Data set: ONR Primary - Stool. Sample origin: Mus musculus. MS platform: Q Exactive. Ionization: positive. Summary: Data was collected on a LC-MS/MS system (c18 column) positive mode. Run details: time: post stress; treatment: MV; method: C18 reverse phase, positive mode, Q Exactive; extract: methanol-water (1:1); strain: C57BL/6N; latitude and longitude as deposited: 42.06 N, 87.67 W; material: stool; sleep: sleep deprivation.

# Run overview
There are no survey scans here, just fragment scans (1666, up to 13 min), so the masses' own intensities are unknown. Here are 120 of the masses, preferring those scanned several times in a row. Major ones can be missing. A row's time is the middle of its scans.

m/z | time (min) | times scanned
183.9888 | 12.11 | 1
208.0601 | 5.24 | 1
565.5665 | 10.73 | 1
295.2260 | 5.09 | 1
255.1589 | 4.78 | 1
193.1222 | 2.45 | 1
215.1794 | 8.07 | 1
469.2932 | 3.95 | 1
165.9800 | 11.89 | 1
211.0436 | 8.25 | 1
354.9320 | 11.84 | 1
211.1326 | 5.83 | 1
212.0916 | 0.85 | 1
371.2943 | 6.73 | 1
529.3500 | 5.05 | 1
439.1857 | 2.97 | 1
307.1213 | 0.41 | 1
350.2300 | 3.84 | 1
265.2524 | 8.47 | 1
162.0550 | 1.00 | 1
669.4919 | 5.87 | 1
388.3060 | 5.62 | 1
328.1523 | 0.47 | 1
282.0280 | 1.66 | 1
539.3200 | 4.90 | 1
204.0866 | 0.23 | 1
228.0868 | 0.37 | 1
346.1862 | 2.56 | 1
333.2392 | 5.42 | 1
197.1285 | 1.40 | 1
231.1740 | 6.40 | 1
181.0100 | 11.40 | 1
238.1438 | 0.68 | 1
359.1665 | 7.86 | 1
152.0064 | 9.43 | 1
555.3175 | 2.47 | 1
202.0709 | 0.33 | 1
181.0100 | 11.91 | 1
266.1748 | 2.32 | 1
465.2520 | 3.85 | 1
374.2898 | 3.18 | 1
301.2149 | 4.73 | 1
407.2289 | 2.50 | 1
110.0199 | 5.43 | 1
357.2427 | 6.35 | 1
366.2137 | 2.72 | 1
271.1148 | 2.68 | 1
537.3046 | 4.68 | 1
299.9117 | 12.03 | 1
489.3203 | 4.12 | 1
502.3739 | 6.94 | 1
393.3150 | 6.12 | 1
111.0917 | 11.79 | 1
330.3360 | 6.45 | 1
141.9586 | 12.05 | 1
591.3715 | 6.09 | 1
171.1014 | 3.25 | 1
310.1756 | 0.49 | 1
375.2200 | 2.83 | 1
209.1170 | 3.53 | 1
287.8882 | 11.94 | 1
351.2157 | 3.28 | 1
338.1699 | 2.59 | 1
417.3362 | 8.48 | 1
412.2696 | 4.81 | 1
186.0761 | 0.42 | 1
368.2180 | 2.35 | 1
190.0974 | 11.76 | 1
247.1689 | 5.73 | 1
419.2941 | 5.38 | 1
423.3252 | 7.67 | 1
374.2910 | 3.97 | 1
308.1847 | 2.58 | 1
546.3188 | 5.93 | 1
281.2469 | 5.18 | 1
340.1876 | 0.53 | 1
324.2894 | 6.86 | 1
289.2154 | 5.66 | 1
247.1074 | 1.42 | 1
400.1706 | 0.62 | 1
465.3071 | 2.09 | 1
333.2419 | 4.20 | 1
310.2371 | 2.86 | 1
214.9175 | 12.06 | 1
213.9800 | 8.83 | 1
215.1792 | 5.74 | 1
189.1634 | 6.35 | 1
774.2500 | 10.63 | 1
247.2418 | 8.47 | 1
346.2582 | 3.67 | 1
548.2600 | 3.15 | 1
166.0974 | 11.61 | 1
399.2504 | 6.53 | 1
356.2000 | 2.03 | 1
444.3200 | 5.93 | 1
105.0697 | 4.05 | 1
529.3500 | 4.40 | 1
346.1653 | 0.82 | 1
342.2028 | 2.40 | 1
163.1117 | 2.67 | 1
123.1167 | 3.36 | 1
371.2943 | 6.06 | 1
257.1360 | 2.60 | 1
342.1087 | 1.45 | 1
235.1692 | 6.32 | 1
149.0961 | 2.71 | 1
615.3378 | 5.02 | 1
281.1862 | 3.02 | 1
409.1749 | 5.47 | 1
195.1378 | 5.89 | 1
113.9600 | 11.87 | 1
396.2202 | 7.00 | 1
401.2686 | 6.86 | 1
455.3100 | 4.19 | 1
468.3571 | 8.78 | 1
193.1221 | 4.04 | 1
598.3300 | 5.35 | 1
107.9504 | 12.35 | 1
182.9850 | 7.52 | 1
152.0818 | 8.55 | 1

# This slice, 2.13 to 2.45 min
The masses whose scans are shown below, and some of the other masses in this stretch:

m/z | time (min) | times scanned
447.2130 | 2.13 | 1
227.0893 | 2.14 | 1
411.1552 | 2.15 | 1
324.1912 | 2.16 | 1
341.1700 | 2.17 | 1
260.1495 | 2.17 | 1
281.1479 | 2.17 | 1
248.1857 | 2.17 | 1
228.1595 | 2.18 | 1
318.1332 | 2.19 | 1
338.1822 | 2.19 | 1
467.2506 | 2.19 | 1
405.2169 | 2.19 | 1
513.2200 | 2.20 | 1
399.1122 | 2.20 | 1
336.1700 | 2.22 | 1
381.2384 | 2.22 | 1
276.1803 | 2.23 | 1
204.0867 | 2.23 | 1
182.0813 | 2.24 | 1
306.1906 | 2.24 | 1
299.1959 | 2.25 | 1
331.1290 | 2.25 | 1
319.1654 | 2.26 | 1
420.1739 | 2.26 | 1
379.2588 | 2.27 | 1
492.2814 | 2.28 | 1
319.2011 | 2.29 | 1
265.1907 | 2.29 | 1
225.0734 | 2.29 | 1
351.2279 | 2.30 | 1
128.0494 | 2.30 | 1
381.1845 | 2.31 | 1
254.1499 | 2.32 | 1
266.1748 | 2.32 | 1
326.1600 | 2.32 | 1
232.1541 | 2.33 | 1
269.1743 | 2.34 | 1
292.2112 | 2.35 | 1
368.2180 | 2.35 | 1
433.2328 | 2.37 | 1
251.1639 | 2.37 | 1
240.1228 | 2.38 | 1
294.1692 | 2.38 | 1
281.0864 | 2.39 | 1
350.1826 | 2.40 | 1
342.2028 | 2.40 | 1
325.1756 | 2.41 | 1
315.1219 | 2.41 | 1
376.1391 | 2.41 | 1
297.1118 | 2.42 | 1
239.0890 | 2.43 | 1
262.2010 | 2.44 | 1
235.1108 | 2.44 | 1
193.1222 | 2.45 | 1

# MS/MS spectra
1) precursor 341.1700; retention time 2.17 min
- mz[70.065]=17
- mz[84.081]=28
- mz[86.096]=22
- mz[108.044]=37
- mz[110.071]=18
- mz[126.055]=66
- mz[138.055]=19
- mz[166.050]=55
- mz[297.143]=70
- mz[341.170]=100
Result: Tentatively Miridesap, O=C(O)C1CCCN1C(=O)CCCCC(=O)N1CCCC1C(=O)O (C16H24N2O6, [M+H]+). A better scan would help confirm this. (p = 0.51).
Chance of each structure for C16H24N2O6 [M+H]+: Miridesap, O=C(O)C1CCCN1C(=O)CCCCC(=O)N1CCCC1C(=O)O, p=0.51; none of these, p=0.49
Peak assignments: 70.065 = C4H8N+; 84.081 = C5H10N+; 86.096 = C5H12N+; 108.044 = C6H6NO+; 126.055 = C6H8NO2+; 138.055 = C7H8NO2+; 166.050 = C8H8NO3+ (loss of C8H17NO3); 297.143 = C14H21N2O5+ (loss of C2H4O); 341.170 = C16H25N2O6+ precursor

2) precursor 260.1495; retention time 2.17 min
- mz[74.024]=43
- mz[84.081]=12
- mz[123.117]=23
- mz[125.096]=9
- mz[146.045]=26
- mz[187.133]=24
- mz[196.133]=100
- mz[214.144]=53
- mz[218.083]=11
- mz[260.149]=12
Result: C12H22NO5+; most likely C12H21NO5 as [M+H]+. No structure assigned. (p = 0.97).
Peak assignments: 74.024 = C2H4NO2+ (loss of C10H18O3); 84.081 = C5H10N+ (loss of C7H12O5); 123.117 = C9H15+ (loss of C3H7NO5); 125.096 = C8H13O+ (loss of C4H9NO4); 146.045 = C5H8NO4+ (loss of C7H14O); 187.133 = C10H19O3+ (loss of C2H3NO2); 196.133 = C11H18NO2+ (loss of CH2O2 + H2O); 214.144 = C11H20NO3+ (loss of CH2O2); 260.149 = C12H22NO5+ precursor

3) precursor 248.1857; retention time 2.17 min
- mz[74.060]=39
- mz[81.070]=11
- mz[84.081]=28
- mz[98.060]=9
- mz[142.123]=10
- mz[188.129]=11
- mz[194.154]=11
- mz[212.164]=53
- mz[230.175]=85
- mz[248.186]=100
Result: C12H26NO4+; most likely C12H25NO4 as [M+H]+. No structure assigned. (p = 0.83).
Peak assignments: 74.060 = C3H8NO+ (loss of C9H18O3); 81.070 = C6H9+; 84.081 = C5H10N+ (loss of C7H16O4); 98.060 = C5H8NO+; 142.123 = C8H16NO+ (loss of C4H10O3); 194.154 = C12H20NO+ (loss of 3 H2O); 212.164 = C12H22NO2+ (loss of 2 H2O); 230.175 = C12H24NO3+ (loss of H2O); 248.186 = C12H26NO4+ precursor

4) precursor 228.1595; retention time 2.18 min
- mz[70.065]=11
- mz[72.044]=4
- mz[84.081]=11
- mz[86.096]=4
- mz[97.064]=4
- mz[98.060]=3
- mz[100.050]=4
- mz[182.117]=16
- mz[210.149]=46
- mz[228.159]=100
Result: Ion formula C12H22NO3+; adduct and structure open. (p = 0.99).
Peak assignments: 70.065 = C4H8N+ (loss of C8H14O3); 72.044 = C3H6NO+ (loss of C9H16O2); 84.081 = C5H10N+ (loss of C7H12O3); 86.096 = C5H12N+ (loss of C7H10O3); 97.064 = C6H9O+ (loss of C6H13NO2); 98.060 = C5H8NO+ (loss of C7H14O2); 182.117 = C10H16NO2+ (loss of C2H6O); 210.149 = C12H20NO2+ (loss of H2O); 228.159 = C12H22NO3+ precursor

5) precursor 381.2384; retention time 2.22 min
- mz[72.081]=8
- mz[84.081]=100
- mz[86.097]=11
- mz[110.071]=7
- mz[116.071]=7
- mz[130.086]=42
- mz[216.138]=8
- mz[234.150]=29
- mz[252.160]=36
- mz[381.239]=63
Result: Candidate ion formulas, none certain: C20H33N2O5+ 0.75. If right, neutral C20H32N2O5, [M+H]+. If C20H33N2O5+: assigned product ions: 252.160 C14H22NO3+, 234.150 C14H20NO2+, 216.138 C14H18NO+, 130.086 C6H12NO2+, 116.071 C5H10NO2+, 86.097 C5H12N+, 84.081 C5H10N+, 72.081 C4H10N+.

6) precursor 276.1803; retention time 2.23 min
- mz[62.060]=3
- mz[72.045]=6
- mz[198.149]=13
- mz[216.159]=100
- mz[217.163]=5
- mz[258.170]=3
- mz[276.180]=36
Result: C13H26NO5+; most likely C13H25NO5 as [M+H]+. No structure assigned. (p = 0.96).
Peak assignments: 72.045 = C3H6NO+; 198.149 = C11H20NO2+ (loss of C2H6O3); 216.159 = C11H22NO3+ (loss of C2H4O2); 276.180 = C13H26NO5+ precursor

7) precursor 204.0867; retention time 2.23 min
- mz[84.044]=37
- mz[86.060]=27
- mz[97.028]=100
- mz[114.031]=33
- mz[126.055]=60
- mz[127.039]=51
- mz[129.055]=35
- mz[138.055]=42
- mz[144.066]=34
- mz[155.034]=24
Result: Ion formula C8H14NO5+; adduct and structure open. (p = 0.98).
Chance of each structure for C8H13NO5 [M+H]+: CC1=NC2C(O1)OC(CO)C(O)C2O, p=0.07; CC(=O)NC1C2OCC(O2)C(O)C1O, p=0.03; none of these, p=0.90
Peak assignments: 84.044 = C4H6NO+ (loss of C4H8O4); 86.060 = C4H8NO+ (loss of C4H6O4); 97.028 = C5H5O2+ (loss of C3H9NO3); 126.055 = C6H8NO2+ (loss of C2H6O3); 127.039 = C6H7O3+ (loss of C2H7NO2); 129.055 = C6H9O3+ (loss of C2H5NO2); 138.055 = C7H8NO2+; 144.066 = C6H10NO3+ (loss of C2H4O2); 155.034 = C7H7O4+

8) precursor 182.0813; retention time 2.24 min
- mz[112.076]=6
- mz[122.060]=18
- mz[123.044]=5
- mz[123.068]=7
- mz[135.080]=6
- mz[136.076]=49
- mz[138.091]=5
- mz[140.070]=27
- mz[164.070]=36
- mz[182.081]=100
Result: Ion formula C9H12NO3+; adduct and structure open. (p = 1.00).
Peak assignments: 112.076 = C6H10NO+ (loss of C3H2O2); 122.060 = C7H8NO+ (loss of C2H4O2); 123.044 = C7H7O2+ (loss of C2H5NO); 123.068 = C7H9NO+•; 136.076 = C8H10NO+ (loss of CH2O2); 138.091 = C8H12NO+ (loss of CO2); 140.070 = C7H10NO2+ (loss of C2H2O); 164.070 = C9H10NO2+ (loss of H2O); 182.081 = C9H12NO3+ precursor

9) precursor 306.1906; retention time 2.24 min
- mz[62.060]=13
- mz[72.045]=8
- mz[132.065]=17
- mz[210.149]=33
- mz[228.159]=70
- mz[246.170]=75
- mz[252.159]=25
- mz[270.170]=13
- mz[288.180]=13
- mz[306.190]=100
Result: C14H28NO6+; most likely C14H27NO6 as [M+H]+. No structure assigned. (p = 0.99).
Peak assignments: 62.060 = C2H8NO+; 72.045 = C3H6NO+; 132.065 = C5H10NO3+ (loss of C9H18O3); 210.149 = C12H20NO2+; 228.159 = C12H22NO3+ (loss of C2H6O3); 246.170 = C12H24NO4+ (loss of C2H4O2); 252.159 = C14H22NO3+ (loss of 3 H2O); 270.170 = C14H24NO4+ (loss of 2 H2O); 288.180 = C14H26NO5+ (loss of H2O); 306.190 = C14H28NO6+ precursor

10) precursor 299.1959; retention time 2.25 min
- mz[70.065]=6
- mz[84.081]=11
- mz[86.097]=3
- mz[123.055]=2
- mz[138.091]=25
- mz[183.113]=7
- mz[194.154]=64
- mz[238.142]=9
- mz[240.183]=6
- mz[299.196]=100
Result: Ion formula probably C15H27N2O4+. (p = 0.89).
Peak assignments: 70.065 = C4H8N+; 84.081 = C5H10N+; 86.097 = C5H12N+; 138.091 = C8H12NO+ (loss of C7H15NO3); 183.113 = C9H15N2O2+ (loss of C6H12O2); 194.154 = C12H20NO+ (loss of C3H7NO3); 299.196 = C15H27N2O4+ precursor

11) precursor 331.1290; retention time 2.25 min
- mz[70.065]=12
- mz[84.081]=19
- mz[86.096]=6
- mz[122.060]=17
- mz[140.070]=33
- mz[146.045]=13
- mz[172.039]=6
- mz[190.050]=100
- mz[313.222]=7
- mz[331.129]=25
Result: Candidate ion formulas, none certain: C17H19N2O5+ 0.61. If right, neutral C17H18N2O5, [M+H]+. If C17H19N2O5+: assigned product ions: 190.050 C10H8NO3+, 172.039 C10H6NO2+, 146.045 C5H8NO4+, 140.070 C7H10NO2+, 122.060 C7H8NO+, 86.096 C5H12N+, 84.081 C5H10N+, 70.065 C4H8N+.

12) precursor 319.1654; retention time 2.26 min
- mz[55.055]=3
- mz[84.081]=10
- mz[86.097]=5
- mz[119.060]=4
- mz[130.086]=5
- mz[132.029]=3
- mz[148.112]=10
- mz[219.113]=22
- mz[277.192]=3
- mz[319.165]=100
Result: Ion formula probably C17H23N2O4+. A better scan would help confirm this. (p = 0.70).
Peak assignments: 55.055 = C4H7+; 84.081 = C5H10N+; 86.097 = C5H12N+; 119.060 = C7H7N2+; 130.086 = C6H12NO2+ (loss of C11H11NO2); 132.029 = C4H6NO4+ (loss of C13H17N); 148.112 = C10H14N+ (loss of C7H9NO4); 219.113 = C12H15N2O2+ (loss of C5H8O2); 319.165 = C17H23N2O4+ precursor

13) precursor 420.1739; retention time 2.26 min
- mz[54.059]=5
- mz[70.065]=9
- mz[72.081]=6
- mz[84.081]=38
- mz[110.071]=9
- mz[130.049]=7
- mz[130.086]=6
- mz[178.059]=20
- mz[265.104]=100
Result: Candidate ion formulas, none certain: C18H27N3NaO7+ 0.44. Small ions: 130.086 C6H12NO2+, 130.049 C5H8NO3+, 110.071 C5H8N3+, 84.081 C5H10N+, 72.081 C4H10N+, 70.065 C4H8N+.

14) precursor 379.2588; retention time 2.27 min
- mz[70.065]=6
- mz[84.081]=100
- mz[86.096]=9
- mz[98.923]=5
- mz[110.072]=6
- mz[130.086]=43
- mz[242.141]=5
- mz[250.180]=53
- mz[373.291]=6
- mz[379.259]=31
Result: Ion formula probably C21H35N2O4+. (p = 0.80).
Peak assignments: 70.065 = C4H8N+; 84.081 = C5H10N+; 86.096 = C5H12N+; 130.086 = C6H12NO2+; 250.180 = C15H24NO2+ (loss of C6H11NO2); 379.259 = C21H35N2O4+ precursor

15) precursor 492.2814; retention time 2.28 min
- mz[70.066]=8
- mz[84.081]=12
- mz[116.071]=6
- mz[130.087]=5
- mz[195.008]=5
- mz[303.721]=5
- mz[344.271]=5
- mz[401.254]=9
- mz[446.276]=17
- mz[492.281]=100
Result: Ion formula probably C24H38N5O6+. (p = 0.55).
Peak assignments: 70.066 = C4H8N+; 84.081 = C5H10N+; 116.071 = C5H10NO2+; 130.087 = C6H12NO2+; 401.254 = C22H33N4O3+ (loss of C2H5NO3); 446.276 = C23H36N5O4+ (loss of CH2O2); 492.281 = C24H38N5O6+ precursor

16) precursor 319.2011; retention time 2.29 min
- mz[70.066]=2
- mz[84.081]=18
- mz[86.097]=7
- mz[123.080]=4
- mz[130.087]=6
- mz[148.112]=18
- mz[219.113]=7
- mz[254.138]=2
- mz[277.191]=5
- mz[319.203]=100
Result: Ion formula probably C18H27N2O3+. A better scan would help confirm this. (p = 0.73).
Peak assignments: 70.066 = C4H8N+; 84.081 = C5H10N+; 86.097 = C5H12N+; 123.080 = C8H11O+ (loss of C10H16N2O2); 130.087 = C6H12NO2+ (loss of C12H15NO); 148.112 = C10H14N+ (loss of C8H13NO3); 219.113 = C12H15N2O2+ (loss of C6H12O); 277.191 = C16H25N2O2+ (loss of C2H2O); 319.203 = C18H27N2O3+ precursor

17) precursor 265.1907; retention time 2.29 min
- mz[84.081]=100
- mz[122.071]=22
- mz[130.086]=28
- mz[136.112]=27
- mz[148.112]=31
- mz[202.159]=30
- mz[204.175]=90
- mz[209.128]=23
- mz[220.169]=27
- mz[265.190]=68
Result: Ion formula probably C15H25N2O2+. (p = 0.79). Class: Carboxylic acids and derivatives.
Peak assignments: 84.081 = C5H10N+ (loss of C10H15NO2); 130.086 = C6H12NO2+ (loss of C9H13N); 136.112 = C9H14N+ (loss of C6H11NO2); 148.112 = C10H14N+ (loss of C5H11NO2); 202.159 = C14H20N+ (loss of CH5NO2); 204.175 = C14H22N+ (loss of CH3NO2); 209.128 = C11H17N2O2+ (loss of C4H8); 220.169 = C14H22NO+ (loss of CH3NO); 265.190 = C15H25N2O2+ precursor

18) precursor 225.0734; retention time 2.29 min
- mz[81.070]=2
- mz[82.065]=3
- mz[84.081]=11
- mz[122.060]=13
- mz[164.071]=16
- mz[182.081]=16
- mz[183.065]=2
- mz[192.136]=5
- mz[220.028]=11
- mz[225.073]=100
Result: Small ions: 122.060 C7H8NO+, 82.065 C5H8N+, 81.070 C6H9+.

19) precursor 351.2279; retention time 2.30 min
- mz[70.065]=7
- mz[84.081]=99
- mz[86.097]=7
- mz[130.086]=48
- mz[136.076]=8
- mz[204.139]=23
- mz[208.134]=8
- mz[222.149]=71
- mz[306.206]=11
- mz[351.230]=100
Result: Candidate ion formulas, none certain: C19H31N2O4+ 0.80. If right, neutral C19H30N2O4, [M+H]+. If C19H31N2O4+: fragments: 306.206 C18H28NO3+, 222.149 C13H20NO2+, 208.134 C12H18NO2+, 204.139 C13H18NO+, 136.076 C8H10NO+, 130.086 C6H12NO2+, 86.097 C5H12N+, 84.081 C5H10N+, 70.065 C4H8N+. Losses from the precursor: CH3NO to 306.206.

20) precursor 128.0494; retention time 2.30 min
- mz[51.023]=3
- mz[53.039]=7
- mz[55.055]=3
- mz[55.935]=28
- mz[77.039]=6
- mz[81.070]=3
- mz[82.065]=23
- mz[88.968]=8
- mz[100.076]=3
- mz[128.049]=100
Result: Ion formula C9H6N+; adduct and structure open. This ion alone may not settle the call.

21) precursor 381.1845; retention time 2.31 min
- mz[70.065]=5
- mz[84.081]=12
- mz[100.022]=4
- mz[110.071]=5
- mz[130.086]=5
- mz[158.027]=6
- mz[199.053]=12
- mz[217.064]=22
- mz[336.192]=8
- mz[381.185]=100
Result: Small ions: 130.086 C6H12NO2+, 110.071 C5H8N3+, 84.081 C5H10N+, 70.065 C4H8N+.

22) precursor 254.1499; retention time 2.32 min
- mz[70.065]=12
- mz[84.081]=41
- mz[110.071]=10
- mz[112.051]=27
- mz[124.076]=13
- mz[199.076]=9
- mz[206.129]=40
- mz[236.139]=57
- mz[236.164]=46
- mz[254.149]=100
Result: Ion formula probably C12H20N3O3+. (p = 0.87).
Peak assignments: 70.065 = C4H8N+ (loss of C8H12N2O3); 84.081 = C5H10N+ (loss of C7H10N2O3); 110.071 = C5H8N3+ (loss of C7H12O3); 112.051 = C4H6N3O+ (loss of C8H14O2); 124.076 = C7H10NO+ (loss of C5H10N2O2); 206.129 = C11H16N3O+ (loss of CH4O2); 236.139 = C12H18N3O2+ (loss of H2O); 254.149 = C12H20N3O3+ precursor

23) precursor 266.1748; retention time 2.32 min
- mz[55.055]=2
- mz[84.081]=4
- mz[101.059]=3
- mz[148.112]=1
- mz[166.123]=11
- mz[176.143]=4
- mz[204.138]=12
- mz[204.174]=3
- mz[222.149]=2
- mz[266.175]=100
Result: Ion formula C15H24NO3+; adduct and structure open. (p = 0.99).
Peak assignments: 55.055 = C4H7+; 84.081 = C5H10N+ (loss of C10H14O3); 101.059 = C5H9O2+ (loss of C10H15NO); 148.112 = C10H14N+ (loss of C5H10O3); 166.123 = C10H16NO+ (loss of C5H8O2); 176.143 = C12H18N+ (loss of C3H6O3); 204.138 = C13H18NO+ (loss of C2H6O2); 204.174 = C14H22N+ (loss of CH2O3); 222.149 = C13H20NO2+ (loss of C2H4O); 266.175 = C15H24NO3+ precursor

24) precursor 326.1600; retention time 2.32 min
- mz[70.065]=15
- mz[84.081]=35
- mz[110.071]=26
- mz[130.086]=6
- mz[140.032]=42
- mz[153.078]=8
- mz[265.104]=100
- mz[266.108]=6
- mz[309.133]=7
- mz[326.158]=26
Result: Small ions: 130.086 C6H12NO2+, 110.071 C5H8N3+, 84.081 C5H10N+, 70.065 C4H8N+.

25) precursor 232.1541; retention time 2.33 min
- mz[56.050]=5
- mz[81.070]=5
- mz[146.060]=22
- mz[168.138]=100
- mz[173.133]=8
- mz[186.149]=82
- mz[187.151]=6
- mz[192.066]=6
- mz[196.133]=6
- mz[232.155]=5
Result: Ion formula C11H22NO4+; adduct and structure open. (p = 1.00). Class: Carboxylic acids and derivatives.
Peak assignments: 56.050 = C3H6N+ (loss of C8H16O4); 81.070 = C6H9+ (loss of C5H13NO4); 168.138 = C10H18NO+ (loss of CH2O2 + H2O); 186.149 = C10H20NO2+ (loss of CH2O2); 196.133 = C11H18NO2+ (loss of 2 H2O); 232.155 = C11H22NO4+ precursor

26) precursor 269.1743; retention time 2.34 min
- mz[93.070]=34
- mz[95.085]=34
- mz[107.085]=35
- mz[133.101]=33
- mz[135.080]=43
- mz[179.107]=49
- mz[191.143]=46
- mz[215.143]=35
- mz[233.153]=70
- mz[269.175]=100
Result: C15H25O4+; most likely C15H24O4 as [M+H]+. No structure assigned. (p = 0.89).
Chance of each structure for C15H24O4 [M+H]+: Deoxydihydro-artemisinin, CC1CCC2C(C)C(O)OC3OC4(C)CCC1C32O4, p=0.08; CC1CCC2C(C)COC3OC4(C)CCC1C32OO4, p=0.03; none of these, p=0.89
Peak assignments: 93.070 = C7H9+ (loss of C8H16O4); 95.085 = C7H11+ (loss of C8H14O4); 107.085 = C8H11+ (loss of C7H14O4); 133.101 = C10H13+ (loss of C5H12O4); 135.080 = C9H11O+ (loss of C6H14O3); 179.107 = C11H15O2+ (loss of C4H10O2); 191.143 = C13H19O+ (loss of C2H6O3); 215.143 = C15H19O+ (loss of 3 H2O); 233.153 = C15H21O2+ (loss of 2 H2O); 269.175 = C15H25O4+ precursor

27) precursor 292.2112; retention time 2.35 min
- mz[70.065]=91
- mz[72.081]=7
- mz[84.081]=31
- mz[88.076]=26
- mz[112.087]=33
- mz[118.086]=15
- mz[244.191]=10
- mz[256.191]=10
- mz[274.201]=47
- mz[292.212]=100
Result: C14H30NO5+; most likely C14H29NO5 as [M+H]+. No structure assigned. (p = 0.90).
Peak assignments: 70.065 = C4H8N+; 72.081 = C4H10N+; 84.081 = C5H10N+; 88.076 = C4H10NO+; 118.086 = C5H12NO2+ (loss of C9H18O3); 244.191 = C13H26NO3+ (loss of CH4O2); 256.191 = C14H26NO3+ (loss of 2 H2O); 274.201 = C14H28NO4+ (loss of H2O); 292.212 = C14H30NO5+ precursor

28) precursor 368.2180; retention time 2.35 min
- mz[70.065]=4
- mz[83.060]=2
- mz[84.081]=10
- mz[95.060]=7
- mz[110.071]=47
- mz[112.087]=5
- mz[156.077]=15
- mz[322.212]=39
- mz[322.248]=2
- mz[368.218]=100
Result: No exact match. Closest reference: a known compound, CCCCCCCC(C)NC(Cc1cnc[nH]1)C(=O)O ([M+H]+ 282.2176), shifted by +86.0004 (+C3H2O3). Ion C18H30N3O5+, neutral C18H29N3O5. Treat the relationship as a lead only.
Peak assignments: 83.060 = C4H7N2+; 95.060 = C5H7N2+; 110.071 = C5H8N3+; 112.087 = C5H10N3+; 156.077 = C6H10N3O2+; 322.212 = C17H28N3O3+ (loss of CH2O2); 368.218 = C18H30N3O5+ precursor

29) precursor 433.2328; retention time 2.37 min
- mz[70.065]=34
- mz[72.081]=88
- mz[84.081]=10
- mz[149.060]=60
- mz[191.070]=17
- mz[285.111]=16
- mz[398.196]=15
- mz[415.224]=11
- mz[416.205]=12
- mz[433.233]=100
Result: Ion formula C23H33N2O6+; adduct and structure open. (p = 0.99).
Peak assignments: 70.065 = C4H8N+; 72.081 = C4H10N+; 84.081 = C5H10N+; 149.060 = C9H9O2+; 191.070 = C11H11O3+; 285.111 = C17H17O4+ (loss of C6H16N2O2); 398.196 = C23H28NO5+ (loss of H2O + NH3); 415.224 = C23H31N2O5+ (loss of H2O); 416.205 = C23H30NO6+ (loss of NH3); 433.233 = C23H33N2O6+ precursor

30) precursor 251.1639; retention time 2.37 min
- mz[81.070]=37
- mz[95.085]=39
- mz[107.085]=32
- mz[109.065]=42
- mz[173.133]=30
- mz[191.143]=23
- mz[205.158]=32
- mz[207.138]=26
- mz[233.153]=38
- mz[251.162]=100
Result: Appears at about the same time as scan 26, and together they fit one molecule, C15H24O4, as [M+H]+ there and [M+H-H2O]+ here. From this scan alone: Losses from the precursor: H2O to 233.153, CH2O2 to 205.158, C2H4O2 to 191.143. Small ions: 173.133 C13H17+, 109.065 C7H9O+, 107.085 C8H11+, 95.085 C7H11+, 81.070 C6H9+.

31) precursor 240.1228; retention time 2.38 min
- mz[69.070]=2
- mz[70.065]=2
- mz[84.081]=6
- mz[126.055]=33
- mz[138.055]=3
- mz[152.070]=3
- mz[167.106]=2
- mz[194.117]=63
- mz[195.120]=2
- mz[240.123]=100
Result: C12H18NO4+; most likely C12H17NO4 as [M+H]+. No structure assigned. (p = 0.98). Class: Carboxylic acids and derivatives.
Peak assignments: 84.081 = C5H10N+ (loss of C7H8O4); 126.055 = C6H8NO2+ (loss of C6H10O2); 138.055 = C7H8NO2+ (loss of C5H10O2); 152.070 = C8H10NO2+ (loss of C4H8O2); 194.117 = C11H16NO2+ (loss of CH2O2); 240.123 = C12H18NO4+ precursor

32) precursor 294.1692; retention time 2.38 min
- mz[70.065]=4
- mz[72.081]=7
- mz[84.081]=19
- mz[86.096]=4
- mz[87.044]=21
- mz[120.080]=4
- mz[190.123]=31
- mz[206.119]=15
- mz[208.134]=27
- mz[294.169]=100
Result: Ion formula C16H24NO4+; adduct and structure open. (p = 0.98).
Peak assignments: 70.065 = C4H8N+; 72.081 = C4H10N+; 84.081 = C5H10N+; 86.096 = C5H12N+; 87.044 = C4H7O2+; 120.080 = C8H10N+ (loss of C8H14O4); 190.123 = C12H16NO+ (loss of C4H8O3); 208.134 = C12H18NO2+ (loss of C4H6O2); 294.169 = C16H24NO4+ precursor

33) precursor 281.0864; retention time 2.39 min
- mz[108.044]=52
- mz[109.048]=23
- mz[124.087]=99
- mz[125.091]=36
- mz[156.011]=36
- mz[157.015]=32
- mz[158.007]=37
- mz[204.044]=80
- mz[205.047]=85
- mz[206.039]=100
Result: Small ions: 124.087 C6H10N3+, 108.044 C6H6NO+.

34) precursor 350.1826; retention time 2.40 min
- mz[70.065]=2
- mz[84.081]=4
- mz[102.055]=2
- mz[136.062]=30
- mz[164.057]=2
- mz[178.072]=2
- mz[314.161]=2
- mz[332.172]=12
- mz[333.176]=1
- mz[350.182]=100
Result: Candidate ion formulas, none certain: C16H24N5O4+ 0.63. If right, neutral C16H23N5O4, [M+H]+. If C16H24N5O4+: peaks explained: 332.172 C16H22N5O3+, 314.161 C16H20N5O2+, 178.072 C7H8N5O+, 164.057 C6H6N5O+, 136.062 C5H6N5+, 102.055 C4H8NO2+, 84.081 C5H10N+, 70.065 C4H8N+. Losses from the precursor: H2O to 332.172.

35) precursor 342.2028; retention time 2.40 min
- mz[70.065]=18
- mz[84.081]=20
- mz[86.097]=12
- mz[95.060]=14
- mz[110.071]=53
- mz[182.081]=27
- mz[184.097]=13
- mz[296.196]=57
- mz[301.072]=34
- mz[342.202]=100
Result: Ion formula probably C16H28N3O5+. A better scan would help confirm this. (p = 0.69).
Peak assignments: 70.065 = C4H8N+; 84.081 = C5H10N+; 86.097 = C5H12N+; 95.060 = C5H7N2+; 110.071 = C5H8N3+; 182.081 = C9H12NO3+ (loss of C7H16N2O2); 184.097 = C9H14NO3+ (loss of C7H14N2O2); 296.196 = C15H26N3O3+ (loss of CH2O2); 342.202 = C16H28N3O5+ precursor

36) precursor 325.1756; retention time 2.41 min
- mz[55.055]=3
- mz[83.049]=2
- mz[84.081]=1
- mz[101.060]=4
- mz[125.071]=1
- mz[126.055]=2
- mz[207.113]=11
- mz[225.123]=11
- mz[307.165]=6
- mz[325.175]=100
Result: Ion formula probably C16H25N2O5+. (p = 0.80).
Peak assignments: 55.055 = C4H7+; 83.049 = C5H7O+; 84.081 = C5H10N+; 101.060 = C5H9O2+; 125.071 = C6H9N2O+; 126.055 = C6H8NO2+ (loss of C10H17NO3); 207.113 = C11H15N2O2+ (loss of C5H10O3); 225.123 = C11H17N2O3+ (loss of C5H8O2); 307.165 = C16H23N2O4+ (loss of H2O); 325.175 = C16H25N2O5+ precursor

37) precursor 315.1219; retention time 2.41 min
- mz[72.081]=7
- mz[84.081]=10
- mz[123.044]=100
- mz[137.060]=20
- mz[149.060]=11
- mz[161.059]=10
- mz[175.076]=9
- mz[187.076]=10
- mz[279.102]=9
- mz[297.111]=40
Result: Losses from the precursor: H2O to 297.111. Small ions: 123.044 C7H7O2+, 84.081 C5H10N+, 72.081 C4H10N+.

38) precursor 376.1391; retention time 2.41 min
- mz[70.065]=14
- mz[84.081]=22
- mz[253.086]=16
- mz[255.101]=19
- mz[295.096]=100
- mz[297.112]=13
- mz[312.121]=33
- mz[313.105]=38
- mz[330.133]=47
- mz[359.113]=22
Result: Ion formula C19H22NO7+; adduct and structure open. (p = 0.98).
Peak assignments: 70.065 = C4H8N+; 84.081 = C5H10N+; 253.086 = C16H13O3+ (loss of C3H9NO4); 255.101 = C16H15O3+ (loss of C3H7NO4); 295.096 = C18H15O4+; 297.112 = C18H17O4+ (loss of CH5NO3); 312.121 = C15H20O7+•; 330.133 = C18H20NO5+ (loss of CH2O2); 359.113 = C19H19O7+ (loss of NH3)

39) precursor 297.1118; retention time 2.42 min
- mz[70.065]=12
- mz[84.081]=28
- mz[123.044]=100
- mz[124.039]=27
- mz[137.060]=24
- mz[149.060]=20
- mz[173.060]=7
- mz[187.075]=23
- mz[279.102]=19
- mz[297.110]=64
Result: Losses from the precursor: H2O to 279.102. Small ions: 124.039 C6H6NO2+, 123.044 C7H7O2+, 84.081 C5H10N+, 70.065 C4H8N+.

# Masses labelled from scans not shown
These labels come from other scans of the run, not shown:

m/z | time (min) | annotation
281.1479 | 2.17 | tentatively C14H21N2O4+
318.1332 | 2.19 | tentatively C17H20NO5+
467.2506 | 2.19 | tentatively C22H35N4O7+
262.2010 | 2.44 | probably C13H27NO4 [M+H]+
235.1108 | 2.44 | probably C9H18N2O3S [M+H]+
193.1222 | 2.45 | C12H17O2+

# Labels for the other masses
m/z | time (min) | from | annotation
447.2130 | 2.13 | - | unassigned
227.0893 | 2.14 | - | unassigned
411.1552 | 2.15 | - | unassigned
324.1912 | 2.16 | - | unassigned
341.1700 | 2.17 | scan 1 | tentatively Miridesap, C16H24N2O6 [M+H]+
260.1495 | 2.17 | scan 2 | probably C12H21NO5 [M+H]+
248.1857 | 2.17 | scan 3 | probably C12H25NO4 [M+H]+
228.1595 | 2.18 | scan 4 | C12H22NO3+
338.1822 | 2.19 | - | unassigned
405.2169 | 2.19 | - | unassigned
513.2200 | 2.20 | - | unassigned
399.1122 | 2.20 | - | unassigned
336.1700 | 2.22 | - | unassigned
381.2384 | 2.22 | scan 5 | unassigned
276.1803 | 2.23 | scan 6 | probably C13H25NO5 [M+H]+
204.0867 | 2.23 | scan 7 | C8H14NO5+
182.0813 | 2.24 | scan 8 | C9H12NO3+
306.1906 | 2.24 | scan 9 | probably C14H27NO6 [M+H]+
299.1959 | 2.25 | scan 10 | tentatively C15H27N2O4+
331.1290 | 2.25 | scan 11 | unassigned
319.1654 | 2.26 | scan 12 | tentatively C17H23N2O4+
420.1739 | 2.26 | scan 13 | unassigned
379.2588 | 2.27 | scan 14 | tentatively C21H35N2O4+
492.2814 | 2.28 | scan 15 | tentatively C24H38N5O6+
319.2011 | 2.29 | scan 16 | tentatively C18H27N2O3+
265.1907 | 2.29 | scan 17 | tentatively C15H25N2O2+
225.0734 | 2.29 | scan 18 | unassigned
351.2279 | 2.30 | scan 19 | unassigned
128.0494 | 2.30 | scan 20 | probably C9H6N+
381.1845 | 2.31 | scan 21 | unassigned
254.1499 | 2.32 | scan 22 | tentatively C12H20N3O3+
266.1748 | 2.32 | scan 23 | C15H24NO3+
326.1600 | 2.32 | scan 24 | unassigned
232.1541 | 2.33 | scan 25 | C11H22NO4+
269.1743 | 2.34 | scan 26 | probably C15H24O4 [M+H]+
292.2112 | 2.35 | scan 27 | probably C14H29NO5 [M+H]+
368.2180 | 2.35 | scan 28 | probably C18H29N3O5 [M+H]+
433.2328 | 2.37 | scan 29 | C23H33N2O6+
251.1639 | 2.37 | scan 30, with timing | probably [M+H-H2O]+ of the molecule that gives 269.1743 (C15H24O4)
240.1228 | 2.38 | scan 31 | probably C12H17NO4 [M+H]+
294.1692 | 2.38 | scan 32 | C16H24NO4+
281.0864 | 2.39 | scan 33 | unassigned
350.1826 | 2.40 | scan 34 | unassigned
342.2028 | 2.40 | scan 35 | tentatively C16H28N3O5+
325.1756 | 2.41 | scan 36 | tentatively C16H25N2O5+
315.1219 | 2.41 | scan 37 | unassigned
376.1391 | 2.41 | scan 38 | C19H22NO7+
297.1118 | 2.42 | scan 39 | unassigned
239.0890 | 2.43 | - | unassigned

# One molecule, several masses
- At 2.34 min, 2 masses probably come from one molecule, C15H24O4: 269.1743 [M+H]+ and 251.1639 [M+H-H2O]+.